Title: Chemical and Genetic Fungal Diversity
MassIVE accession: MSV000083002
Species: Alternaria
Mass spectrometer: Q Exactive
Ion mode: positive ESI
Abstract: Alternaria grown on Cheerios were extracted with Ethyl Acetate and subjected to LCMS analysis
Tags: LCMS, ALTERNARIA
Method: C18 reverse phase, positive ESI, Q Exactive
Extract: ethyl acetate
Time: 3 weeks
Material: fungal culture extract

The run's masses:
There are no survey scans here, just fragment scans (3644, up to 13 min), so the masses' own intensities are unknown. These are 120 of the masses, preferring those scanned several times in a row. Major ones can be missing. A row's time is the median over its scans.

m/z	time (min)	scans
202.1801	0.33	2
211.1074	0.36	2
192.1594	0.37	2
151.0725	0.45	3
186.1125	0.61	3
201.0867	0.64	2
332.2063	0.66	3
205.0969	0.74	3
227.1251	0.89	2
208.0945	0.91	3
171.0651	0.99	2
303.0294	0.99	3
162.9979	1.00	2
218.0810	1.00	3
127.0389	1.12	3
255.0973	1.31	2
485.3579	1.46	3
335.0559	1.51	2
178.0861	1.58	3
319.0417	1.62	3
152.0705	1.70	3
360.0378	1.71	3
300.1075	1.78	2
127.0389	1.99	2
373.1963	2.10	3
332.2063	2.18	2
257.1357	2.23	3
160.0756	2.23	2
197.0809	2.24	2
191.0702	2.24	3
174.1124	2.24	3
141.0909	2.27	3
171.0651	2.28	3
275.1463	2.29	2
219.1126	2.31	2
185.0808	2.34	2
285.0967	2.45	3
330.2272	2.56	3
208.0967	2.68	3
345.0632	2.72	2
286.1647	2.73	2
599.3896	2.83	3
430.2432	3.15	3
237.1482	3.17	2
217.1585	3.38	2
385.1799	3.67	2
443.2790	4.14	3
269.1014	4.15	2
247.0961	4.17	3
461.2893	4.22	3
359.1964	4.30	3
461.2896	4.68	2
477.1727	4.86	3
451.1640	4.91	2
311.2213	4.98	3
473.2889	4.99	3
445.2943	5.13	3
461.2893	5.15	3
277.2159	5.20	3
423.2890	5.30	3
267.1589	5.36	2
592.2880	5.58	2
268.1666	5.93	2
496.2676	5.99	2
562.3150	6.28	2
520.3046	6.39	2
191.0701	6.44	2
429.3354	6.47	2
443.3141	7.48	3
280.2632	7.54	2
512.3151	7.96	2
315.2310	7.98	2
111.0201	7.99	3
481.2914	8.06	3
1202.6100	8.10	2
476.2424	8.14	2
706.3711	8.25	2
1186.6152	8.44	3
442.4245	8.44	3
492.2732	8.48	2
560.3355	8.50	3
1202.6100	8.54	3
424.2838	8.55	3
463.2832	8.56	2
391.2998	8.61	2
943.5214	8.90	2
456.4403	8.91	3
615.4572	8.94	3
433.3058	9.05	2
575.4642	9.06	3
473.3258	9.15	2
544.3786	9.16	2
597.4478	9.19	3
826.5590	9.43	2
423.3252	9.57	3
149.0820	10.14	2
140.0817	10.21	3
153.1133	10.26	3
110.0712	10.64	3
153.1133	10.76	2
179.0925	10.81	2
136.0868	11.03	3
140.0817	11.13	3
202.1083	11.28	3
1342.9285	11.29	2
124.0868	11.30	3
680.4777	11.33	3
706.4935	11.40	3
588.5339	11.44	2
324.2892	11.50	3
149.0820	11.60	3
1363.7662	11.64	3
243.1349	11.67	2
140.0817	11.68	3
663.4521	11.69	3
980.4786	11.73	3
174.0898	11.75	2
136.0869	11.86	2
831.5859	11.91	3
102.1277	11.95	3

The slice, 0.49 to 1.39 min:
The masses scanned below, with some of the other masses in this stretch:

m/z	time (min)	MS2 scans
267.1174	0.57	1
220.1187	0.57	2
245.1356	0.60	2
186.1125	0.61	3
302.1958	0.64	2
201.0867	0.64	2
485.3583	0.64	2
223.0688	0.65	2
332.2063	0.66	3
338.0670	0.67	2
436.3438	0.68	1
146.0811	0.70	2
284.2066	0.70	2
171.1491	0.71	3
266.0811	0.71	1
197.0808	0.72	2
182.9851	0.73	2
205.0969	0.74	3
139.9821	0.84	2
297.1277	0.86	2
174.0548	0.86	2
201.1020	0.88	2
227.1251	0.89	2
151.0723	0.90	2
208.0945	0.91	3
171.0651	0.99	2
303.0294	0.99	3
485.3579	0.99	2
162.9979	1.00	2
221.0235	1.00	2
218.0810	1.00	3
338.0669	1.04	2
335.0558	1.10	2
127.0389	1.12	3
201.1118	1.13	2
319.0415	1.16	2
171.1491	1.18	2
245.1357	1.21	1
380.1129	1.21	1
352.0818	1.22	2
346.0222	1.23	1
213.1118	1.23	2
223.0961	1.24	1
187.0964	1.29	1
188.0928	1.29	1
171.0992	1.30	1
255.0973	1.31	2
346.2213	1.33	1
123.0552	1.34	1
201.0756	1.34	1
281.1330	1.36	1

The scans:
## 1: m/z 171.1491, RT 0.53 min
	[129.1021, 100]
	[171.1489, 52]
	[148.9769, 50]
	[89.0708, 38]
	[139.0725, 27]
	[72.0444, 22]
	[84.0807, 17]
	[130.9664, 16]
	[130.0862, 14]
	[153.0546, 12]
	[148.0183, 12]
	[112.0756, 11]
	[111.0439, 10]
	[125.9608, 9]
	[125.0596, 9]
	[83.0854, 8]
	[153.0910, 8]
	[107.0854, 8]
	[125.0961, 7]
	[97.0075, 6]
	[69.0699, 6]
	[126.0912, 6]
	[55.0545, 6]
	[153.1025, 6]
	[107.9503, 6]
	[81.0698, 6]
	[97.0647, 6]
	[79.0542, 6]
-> Ion C9H19N2O+, likely [M+H]+ of C9H18N2O; structure open. (p = 0.81).
Fragment ions: 171.1489 C9H19N2O+ precursor; 129.1021 C6H13N2O+; 126.0912 C7H12NO+; 125.0961 C8H13O+; 112.0756 C6H10NO+; 107.0854 C8H11+; 97.0647 C6H9O+; 89.0708 C3H9N2O+; 84.0807 C5H10N+; 83.0854 C6H11+; 81.0698 C6H9+; 79.0542 C6H7+; 72.0444 C3H6NO+; 69.0699 C5H9+; 55.0545 C4H7+
Chance of each structure for C9H18N2O [M+H]+: 3-Cyclohexyl-1,1-dimethylurea, CN(C)C(=O)NC1CCCCC1, p=18%; other, p=82%

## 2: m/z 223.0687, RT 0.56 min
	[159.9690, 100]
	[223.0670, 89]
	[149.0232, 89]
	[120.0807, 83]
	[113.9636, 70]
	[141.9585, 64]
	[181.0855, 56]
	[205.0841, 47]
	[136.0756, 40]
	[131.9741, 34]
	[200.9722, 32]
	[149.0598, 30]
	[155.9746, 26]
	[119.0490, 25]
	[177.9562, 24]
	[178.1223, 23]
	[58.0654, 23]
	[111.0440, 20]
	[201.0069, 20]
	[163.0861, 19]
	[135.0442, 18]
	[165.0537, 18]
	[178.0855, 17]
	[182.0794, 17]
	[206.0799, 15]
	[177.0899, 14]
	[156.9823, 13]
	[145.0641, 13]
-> By mass alone: 111.0440 C6H7O2+, 58.0654 C3H8N+.

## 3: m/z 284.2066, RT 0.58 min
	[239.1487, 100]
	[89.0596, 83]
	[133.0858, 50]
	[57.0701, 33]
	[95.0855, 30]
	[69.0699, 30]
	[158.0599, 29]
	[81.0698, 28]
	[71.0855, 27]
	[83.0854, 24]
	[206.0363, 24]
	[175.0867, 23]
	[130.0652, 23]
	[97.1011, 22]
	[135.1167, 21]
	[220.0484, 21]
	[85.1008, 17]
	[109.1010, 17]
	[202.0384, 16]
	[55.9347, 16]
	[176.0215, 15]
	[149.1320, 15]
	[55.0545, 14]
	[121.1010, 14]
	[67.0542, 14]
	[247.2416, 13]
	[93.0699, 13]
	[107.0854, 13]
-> Ion C12H30NO6+, likely [M+NH4]+ of C12H26O6; structure open. (p = 0.83).
Fragment ions: 239.1487 C10H23O6+; 149.1320 C11H17+; 135.1167 C10H15+; 133.0858 C6H13O3+; 109.1010 C8H13+; 107.0854 C8H11+; 97.1011 C7H13+; 95.0855 C7H11+; 93.0699 C7H9+; 89.0596 C4H9O2+; 85.1008 C6H13+; 83.0854 C6H11+; 81.0698 C6H9+; 71.0855 C5H11+; 69.0699 C5H9+; 67.0542 C5H7+; 57.0701 C4H9+; 55.0545 C4H7+
Chance of each structure for C12H26O6 [M+NH4]+: 3,6,9,12,15-Pentaoxaheptadecan-1-ol, CCOCCOCCOCCOCCOCCO, p=10%; other, p=90%

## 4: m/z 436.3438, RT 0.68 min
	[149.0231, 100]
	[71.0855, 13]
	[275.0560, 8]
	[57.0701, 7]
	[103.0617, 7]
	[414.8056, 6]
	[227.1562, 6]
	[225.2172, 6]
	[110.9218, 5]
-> [M+NH4]+ of C26H42O4; probably Diisononyl phthalate, CC(C)CCCCCCOC(=O)c1ccccc1C(=O)OCCCCCCC(C)C or a near isomer. (p = 0.78). Class: Benzene and substituted derivatives.
Fragment ions: 149.0231 C8H5O3+; 71.0855 C5H11+; 57.0701 C4H9+

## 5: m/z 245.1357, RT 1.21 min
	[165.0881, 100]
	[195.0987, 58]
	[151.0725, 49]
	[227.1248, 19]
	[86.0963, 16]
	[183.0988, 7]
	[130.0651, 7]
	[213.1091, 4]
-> Best ion formula, uncertain: C8H17N6O3+. (p = 0.56).
Fragment ions: 227.1248 C8H15N6O2+; 213.1091 C7H13N6O2+; 195.0987 C7H11N6O+; 183.0988 C6H11N6O+; 165.0881 C6H9N6+; 86.0963 C5H12N+

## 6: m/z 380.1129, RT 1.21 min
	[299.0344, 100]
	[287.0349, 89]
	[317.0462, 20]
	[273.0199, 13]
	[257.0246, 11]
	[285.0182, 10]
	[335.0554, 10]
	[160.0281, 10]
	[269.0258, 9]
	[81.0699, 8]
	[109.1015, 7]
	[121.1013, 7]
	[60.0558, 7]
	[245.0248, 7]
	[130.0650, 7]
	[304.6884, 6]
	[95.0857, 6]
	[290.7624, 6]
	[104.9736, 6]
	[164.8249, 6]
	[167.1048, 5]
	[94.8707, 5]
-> Precursor loses C2H7N to 335.0554. By mass alone: 130.0650 C9H8N+, 109.1015 C8H13+, 95.0857 C7H11+, 81.0699 C6H9+.

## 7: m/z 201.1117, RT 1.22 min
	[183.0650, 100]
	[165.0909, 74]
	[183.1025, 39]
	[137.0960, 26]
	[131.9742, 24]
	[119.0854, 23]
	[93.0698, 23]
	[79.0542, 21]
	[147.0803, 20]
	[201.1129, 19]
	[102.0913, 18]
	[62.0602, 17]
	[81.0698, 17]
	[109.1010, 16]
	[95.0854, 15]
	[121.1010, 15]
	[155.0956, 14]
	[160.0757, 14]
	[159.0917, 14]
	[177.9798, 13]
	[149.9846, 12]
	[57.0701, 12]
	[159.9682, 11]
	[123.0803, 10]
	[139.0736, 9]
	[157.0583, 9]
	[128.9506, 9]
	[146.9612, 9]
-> Ion C10H17O4+, likely [M+H]+ of C10H16O4; structure open.

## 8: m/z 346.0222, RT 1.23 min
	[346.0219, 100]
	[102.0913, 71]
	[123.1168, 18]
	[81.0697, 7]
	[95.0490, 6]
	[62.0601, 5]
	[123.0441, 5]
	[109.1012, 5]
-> By mass alone: 123.1168 C9H15+, 123.0441 C7H7O2+, 109.1012 C8H13+, 102.0913 C5H12NO+, 95.0490 C6H7O+, 81.0697 C6H9+, 62.0601 C2H8NO+.

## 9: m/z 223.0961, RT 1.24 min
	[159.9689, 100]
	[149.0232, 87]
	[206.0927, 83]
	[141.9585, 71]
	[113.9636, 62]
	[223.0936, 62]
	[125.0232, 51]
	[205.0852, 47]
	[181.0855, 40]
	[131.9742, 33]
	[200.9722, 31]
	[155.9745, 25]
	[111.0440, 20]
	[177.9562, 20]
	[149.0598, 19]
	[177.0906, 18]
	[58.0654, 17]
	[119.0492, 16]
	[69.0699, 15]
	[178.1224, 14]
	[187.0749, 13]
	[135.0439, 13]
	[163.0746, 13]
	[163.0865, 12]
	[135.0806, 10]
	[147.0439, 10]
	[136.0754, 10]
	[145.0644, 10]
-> Precursor loses H2O to 205.0852, 2 H2O to 187.0749, C2H2O to 181.0855, CH2O2 to 177.0906. By mass alone: 135.0806 C9H11O+, 125.0232 C6H5O3+, 111.0440 C6H7O2+, 69.0699 C5H9+, 58.0654 C3H8N+.

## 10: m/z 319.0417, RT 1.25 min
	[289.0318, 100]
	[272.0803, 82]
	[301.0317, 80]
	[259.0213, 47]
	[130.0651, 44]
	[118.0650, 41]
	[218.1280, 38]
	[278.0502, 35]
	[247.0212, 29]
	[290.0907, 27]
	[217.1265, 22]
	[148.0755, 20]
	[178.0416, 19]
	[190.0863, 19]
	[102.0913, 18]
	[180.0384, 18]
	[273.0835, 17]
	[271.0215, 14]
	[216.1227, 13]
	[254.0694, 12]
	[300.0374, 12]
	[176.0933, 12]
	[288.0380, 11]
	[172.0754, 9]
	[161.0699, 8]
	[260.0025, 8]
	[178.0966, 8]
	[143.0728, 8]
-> Reads as metal adduct ion. (p = 0.62)

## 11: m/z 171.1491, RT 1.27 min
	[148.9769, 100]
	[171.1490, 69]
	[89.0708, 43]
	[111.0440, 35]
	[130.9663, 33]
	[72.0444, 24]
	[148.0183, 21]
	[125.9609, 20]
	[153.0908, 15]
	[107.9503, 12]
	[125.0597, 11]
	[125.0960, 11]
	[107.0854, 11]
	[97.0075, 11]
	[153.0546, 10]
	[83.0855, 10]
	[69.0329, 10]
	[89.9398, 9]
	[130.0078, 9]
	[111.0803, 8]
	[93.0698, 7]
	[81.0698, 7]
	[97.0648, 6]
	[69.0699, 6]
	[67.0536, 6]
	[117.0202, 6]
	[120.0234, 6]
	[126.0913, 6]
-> Composition C9H19N2O+; not identified further. This scan alone may not settle the call. Much of the strong signal is not assigned to this ion.

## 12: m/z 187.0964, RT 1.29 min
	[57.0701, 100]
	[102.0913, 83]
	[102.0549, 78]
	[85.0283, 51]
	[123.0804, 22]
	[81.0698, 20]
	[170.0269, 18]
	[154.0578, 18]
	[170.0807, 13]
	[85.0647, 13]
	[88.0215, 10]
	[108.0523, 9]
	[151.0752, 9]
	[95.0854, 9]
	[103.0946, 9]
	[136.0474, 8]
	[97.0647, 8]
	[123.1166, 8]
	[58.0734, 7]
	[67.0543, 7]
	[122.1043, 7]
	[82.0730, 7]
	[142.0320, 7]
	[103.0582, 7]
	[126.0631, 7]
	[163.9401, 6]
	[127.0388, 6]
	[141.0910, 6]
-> Ion C9H15O4+, likely [M+H]+ of C9H14O4; structure open.

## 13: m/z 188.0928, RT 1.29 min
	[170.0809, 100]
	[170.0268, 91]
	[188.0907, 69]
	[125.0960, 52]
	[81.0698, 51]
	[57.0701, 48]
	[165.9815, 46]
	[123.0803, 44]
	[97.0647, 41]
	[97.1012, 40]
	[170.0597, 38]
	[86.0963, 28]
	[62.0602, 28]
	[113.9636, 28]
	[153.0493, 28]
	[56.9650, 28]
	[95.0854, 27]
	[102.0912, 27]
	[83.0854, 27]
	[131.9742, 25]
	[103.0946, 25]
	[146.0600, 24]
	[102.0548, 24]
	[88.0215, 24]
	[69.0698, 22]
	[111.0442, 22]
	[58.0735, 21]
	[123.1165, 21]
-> By mass alone: 170.0809 C8H12NO3+, 125.0960 C8H13O+, 123.0803 C8H11O+, 111.0442 C6H7O2+, 102.0912 C5H12NO+, 102.0548 C4H8NO2+, 97.0647 C6H9O+, 95.0854 C7H11+, 86.0963 C5H12N+, 83.0854 C6H11+, 81.0698 C6H9+, 69.0698 C5H9+, 62.0602 C2H8NO+, 57.0701 C4H9+. Commonly read as 86.0963 (leucine or isoleucine immonium), though other structures fit.

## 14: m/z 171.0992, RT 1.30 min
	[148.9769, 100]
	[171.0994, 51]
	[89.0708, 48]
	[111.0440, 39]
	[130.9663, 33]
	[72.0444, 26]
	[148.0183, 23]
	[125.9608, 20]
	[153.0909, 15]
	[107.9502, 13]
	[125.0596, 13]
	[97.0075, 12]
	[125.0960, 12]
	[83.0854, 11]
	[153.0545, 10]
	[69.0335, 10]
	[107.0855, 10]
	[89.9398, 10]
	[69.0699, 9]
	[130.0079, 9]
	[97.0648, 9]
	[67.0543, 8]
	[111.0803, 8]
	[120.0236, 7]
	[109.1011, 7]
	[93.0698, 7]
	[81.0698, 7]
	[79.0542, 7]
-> By mass alone: 125.0596 C7H9O2+, 111.0440 C6H7O2+, 97.0648 C6H9O+.

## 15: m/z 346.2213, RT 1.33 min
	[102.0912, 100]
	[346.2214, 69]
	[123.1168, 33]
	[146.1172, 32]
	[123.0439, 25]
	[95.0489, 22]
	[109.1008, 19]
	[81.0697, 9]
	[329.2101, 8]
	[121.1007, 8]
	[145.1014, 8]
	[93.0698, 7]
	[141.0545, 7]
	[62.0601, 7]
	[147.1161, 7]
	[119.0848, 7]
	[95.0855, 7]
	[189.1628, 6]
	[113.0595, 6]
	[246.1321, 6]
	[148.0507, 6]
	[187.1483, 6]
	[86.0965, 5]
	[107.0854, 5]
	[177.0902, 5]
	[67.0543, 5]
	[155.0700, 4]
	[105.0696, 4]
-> By mass alone: 146.1172 C7H16NO2+, 145.1014 C11H13+, 141.0545 C7H9O3+, 123.1168 C9H15+, 123.0439 C7H7O2+, 113.0595 C6H9O2+, 109.1008 C8H13+, 102.0912 C5H12NO+, 95.0855 C7H11+, 95.0489 C6H7O+, 93.0698 C7H9+, 86.0965 C5H12N+, 81.0697 C6H9+, 62.0601 C2H8NO+. Formula candidates: C17H32NO6+, score 0.37.

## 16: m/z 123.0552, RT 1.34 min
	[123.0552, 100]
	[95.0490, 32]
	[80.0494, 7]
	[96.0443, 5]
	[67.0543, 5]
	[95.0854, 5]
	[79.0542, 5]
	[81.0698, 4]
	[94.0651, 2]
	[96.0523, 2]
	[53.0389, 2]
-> Composition C6H7N2O+; not identified further.

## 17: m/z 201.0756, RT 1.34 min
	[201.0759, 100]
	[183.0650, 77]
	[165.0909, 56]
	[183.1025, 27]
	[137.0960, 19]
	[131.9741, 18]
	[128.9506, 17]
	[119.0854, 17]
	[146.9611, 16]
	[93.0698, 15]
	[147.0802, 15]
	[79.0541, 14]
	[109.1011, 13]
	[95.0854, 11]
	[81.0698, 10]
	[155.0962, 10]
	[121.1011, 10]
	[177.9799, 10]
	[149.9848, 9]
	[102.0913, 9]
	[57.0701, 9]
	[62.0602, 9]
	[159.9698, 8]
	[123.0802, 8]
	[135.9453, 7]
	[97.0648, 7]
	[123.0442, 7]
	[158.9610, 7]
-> Best ion formula, uncertain: C9H13O5+. This scan alone may not settle the call.

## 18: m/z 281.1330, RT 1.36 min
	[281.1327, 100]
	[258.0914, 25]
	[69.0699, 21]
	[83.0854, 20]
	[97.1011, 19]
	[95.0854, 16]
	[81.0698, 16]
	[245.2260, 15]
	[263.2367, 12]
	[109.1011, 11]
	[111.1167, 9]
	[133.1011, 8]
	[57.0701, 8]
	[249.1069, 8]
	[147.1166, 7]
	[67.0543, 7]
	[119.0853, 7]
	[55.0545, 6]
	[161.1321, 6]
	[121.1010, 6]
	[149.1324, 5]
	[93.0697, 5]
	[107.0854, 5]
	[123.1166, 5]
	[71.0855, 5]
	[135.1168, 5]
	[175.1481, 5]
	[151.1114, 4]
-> Precursor loses CH4O to 249.1069. By mass alone: 161.1321 C12H17+, 151.1114 C10H15O+, 149.1324 C11H17+, 147.1166 C11H15+, 135.1168 C10H15+, 133.1011 C10H13+, 123.1166 C9H15+, 119.0853 C9H11+, 111.1167 C8H15+, 109.1011 C8H13+, 107.0854 C8H11+, 97.1011 C7H13+, 95.0854 C7H11+, 93.0697 C7H9+, 83.0854 C6H11+, 81.0698 C6H9+, 71.0855 C5H11+, 69.0699 C5H9+, 67.0543 C5H7+, 57.0701 C4H9+, 55.0545 C4H7+.

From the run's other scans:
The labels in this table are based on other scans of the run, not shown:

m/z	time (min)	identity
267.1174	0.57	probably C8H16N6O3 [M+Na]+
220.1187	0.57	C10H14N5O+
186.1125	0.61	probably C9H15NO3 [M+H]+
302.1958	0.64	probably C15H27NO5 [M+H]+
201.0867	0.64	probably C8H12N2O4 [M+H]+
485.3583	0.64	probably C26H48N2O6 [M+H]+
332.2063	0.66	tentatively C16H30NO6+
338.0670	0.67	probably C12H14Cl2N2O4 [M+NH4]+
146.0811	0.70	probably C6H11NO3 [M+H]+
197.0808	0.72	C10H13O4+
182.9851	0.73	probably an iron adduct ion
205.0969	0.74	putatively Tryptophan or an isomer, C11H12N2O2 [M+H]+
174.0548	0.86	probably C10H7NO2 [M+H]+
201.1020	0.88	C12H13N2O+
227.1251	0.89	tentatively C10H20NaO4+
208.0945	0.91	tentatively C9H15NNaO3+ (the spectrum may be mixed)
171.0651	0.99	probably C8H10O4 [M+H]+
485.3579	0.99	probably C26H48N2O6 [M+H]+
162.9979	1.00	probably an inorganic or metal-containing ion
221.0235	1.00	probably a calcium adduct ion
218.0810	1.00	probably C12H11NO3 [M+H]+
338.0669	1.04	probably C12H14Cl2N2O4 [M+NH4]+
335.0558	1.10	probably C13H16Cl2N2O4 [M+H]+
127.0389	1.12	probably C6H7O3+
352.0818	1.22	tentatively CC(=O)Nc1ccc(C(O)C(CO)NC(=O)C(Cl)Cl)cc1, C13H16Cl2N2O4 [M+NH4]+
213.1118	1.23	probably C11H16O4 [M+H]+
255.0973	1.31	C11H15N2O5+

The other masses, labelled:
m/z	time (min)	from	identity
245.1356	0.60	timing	probably [M+H]+ of the molecule that gives 267.1174 (C8H16N6O3)
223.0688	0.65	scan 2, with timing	probably [M+Na]+ of the molecule that gives 201.0867 (C8H12N2O4)
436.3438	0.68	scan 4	likely Diisononyl phthalate or an isomer, C26H42O4 [M+NH4]+, usually a lab contaminant
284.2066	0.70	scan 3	probably C12H26O6 [M+NH4]+
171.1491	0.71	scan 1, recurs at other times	probably C9H18N2O [M+H]+ (perhaps background, or a peak's tail)
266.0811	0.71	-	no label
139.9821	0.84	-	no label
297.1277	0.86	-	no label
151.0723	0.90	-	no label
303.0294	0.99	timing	probably [M+H-H2O]+ of the molecule that gives 338.0669 (C12H14Cl2N2O4)
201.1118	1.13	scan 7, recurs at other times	probably C10H16O4 [M+H]+ (perhaps background, or a peak's tail)
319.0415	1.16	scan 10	probably a metal adduct ion
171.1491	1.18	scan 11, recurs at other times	probably C9H19N2O+ (the spectrum may be mixed) (perhaps background, or a peak's tail)
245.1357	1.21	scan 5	tentatively C8H17N6O3+
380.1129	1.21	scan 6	no label
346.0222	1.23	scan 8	no label
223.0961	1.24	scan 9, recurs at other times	no label (perhaps background, or a peak's tail)
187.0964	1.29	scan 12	probably C9H14O4 [M+H]+
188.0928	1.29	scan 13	no label
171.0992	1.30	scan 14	no label
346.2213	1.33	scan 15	no label
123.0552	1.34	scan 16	probably C6H7N2O+
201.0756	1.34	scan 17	tentatively C9H13O5+
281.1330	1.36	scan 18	no label

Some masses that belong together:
- At 0.57 min, 2 masses probably come from one molecule, C8H16N6O3: 267.1174 [M+Na]+ and 245.1356 [M+H]+.
- At 0.64 min, 2 masses probably come from one molecule, C8H12N2O4: 201.0867 [M+H]+ and 223.0688 [M+Na]+.
- At 1.04 min, 2 masses probably come from one molecule, C12H14Cl2N2O4: 338.0669 [M+NH4]+ and 303.0294 [M+H-H2O]+.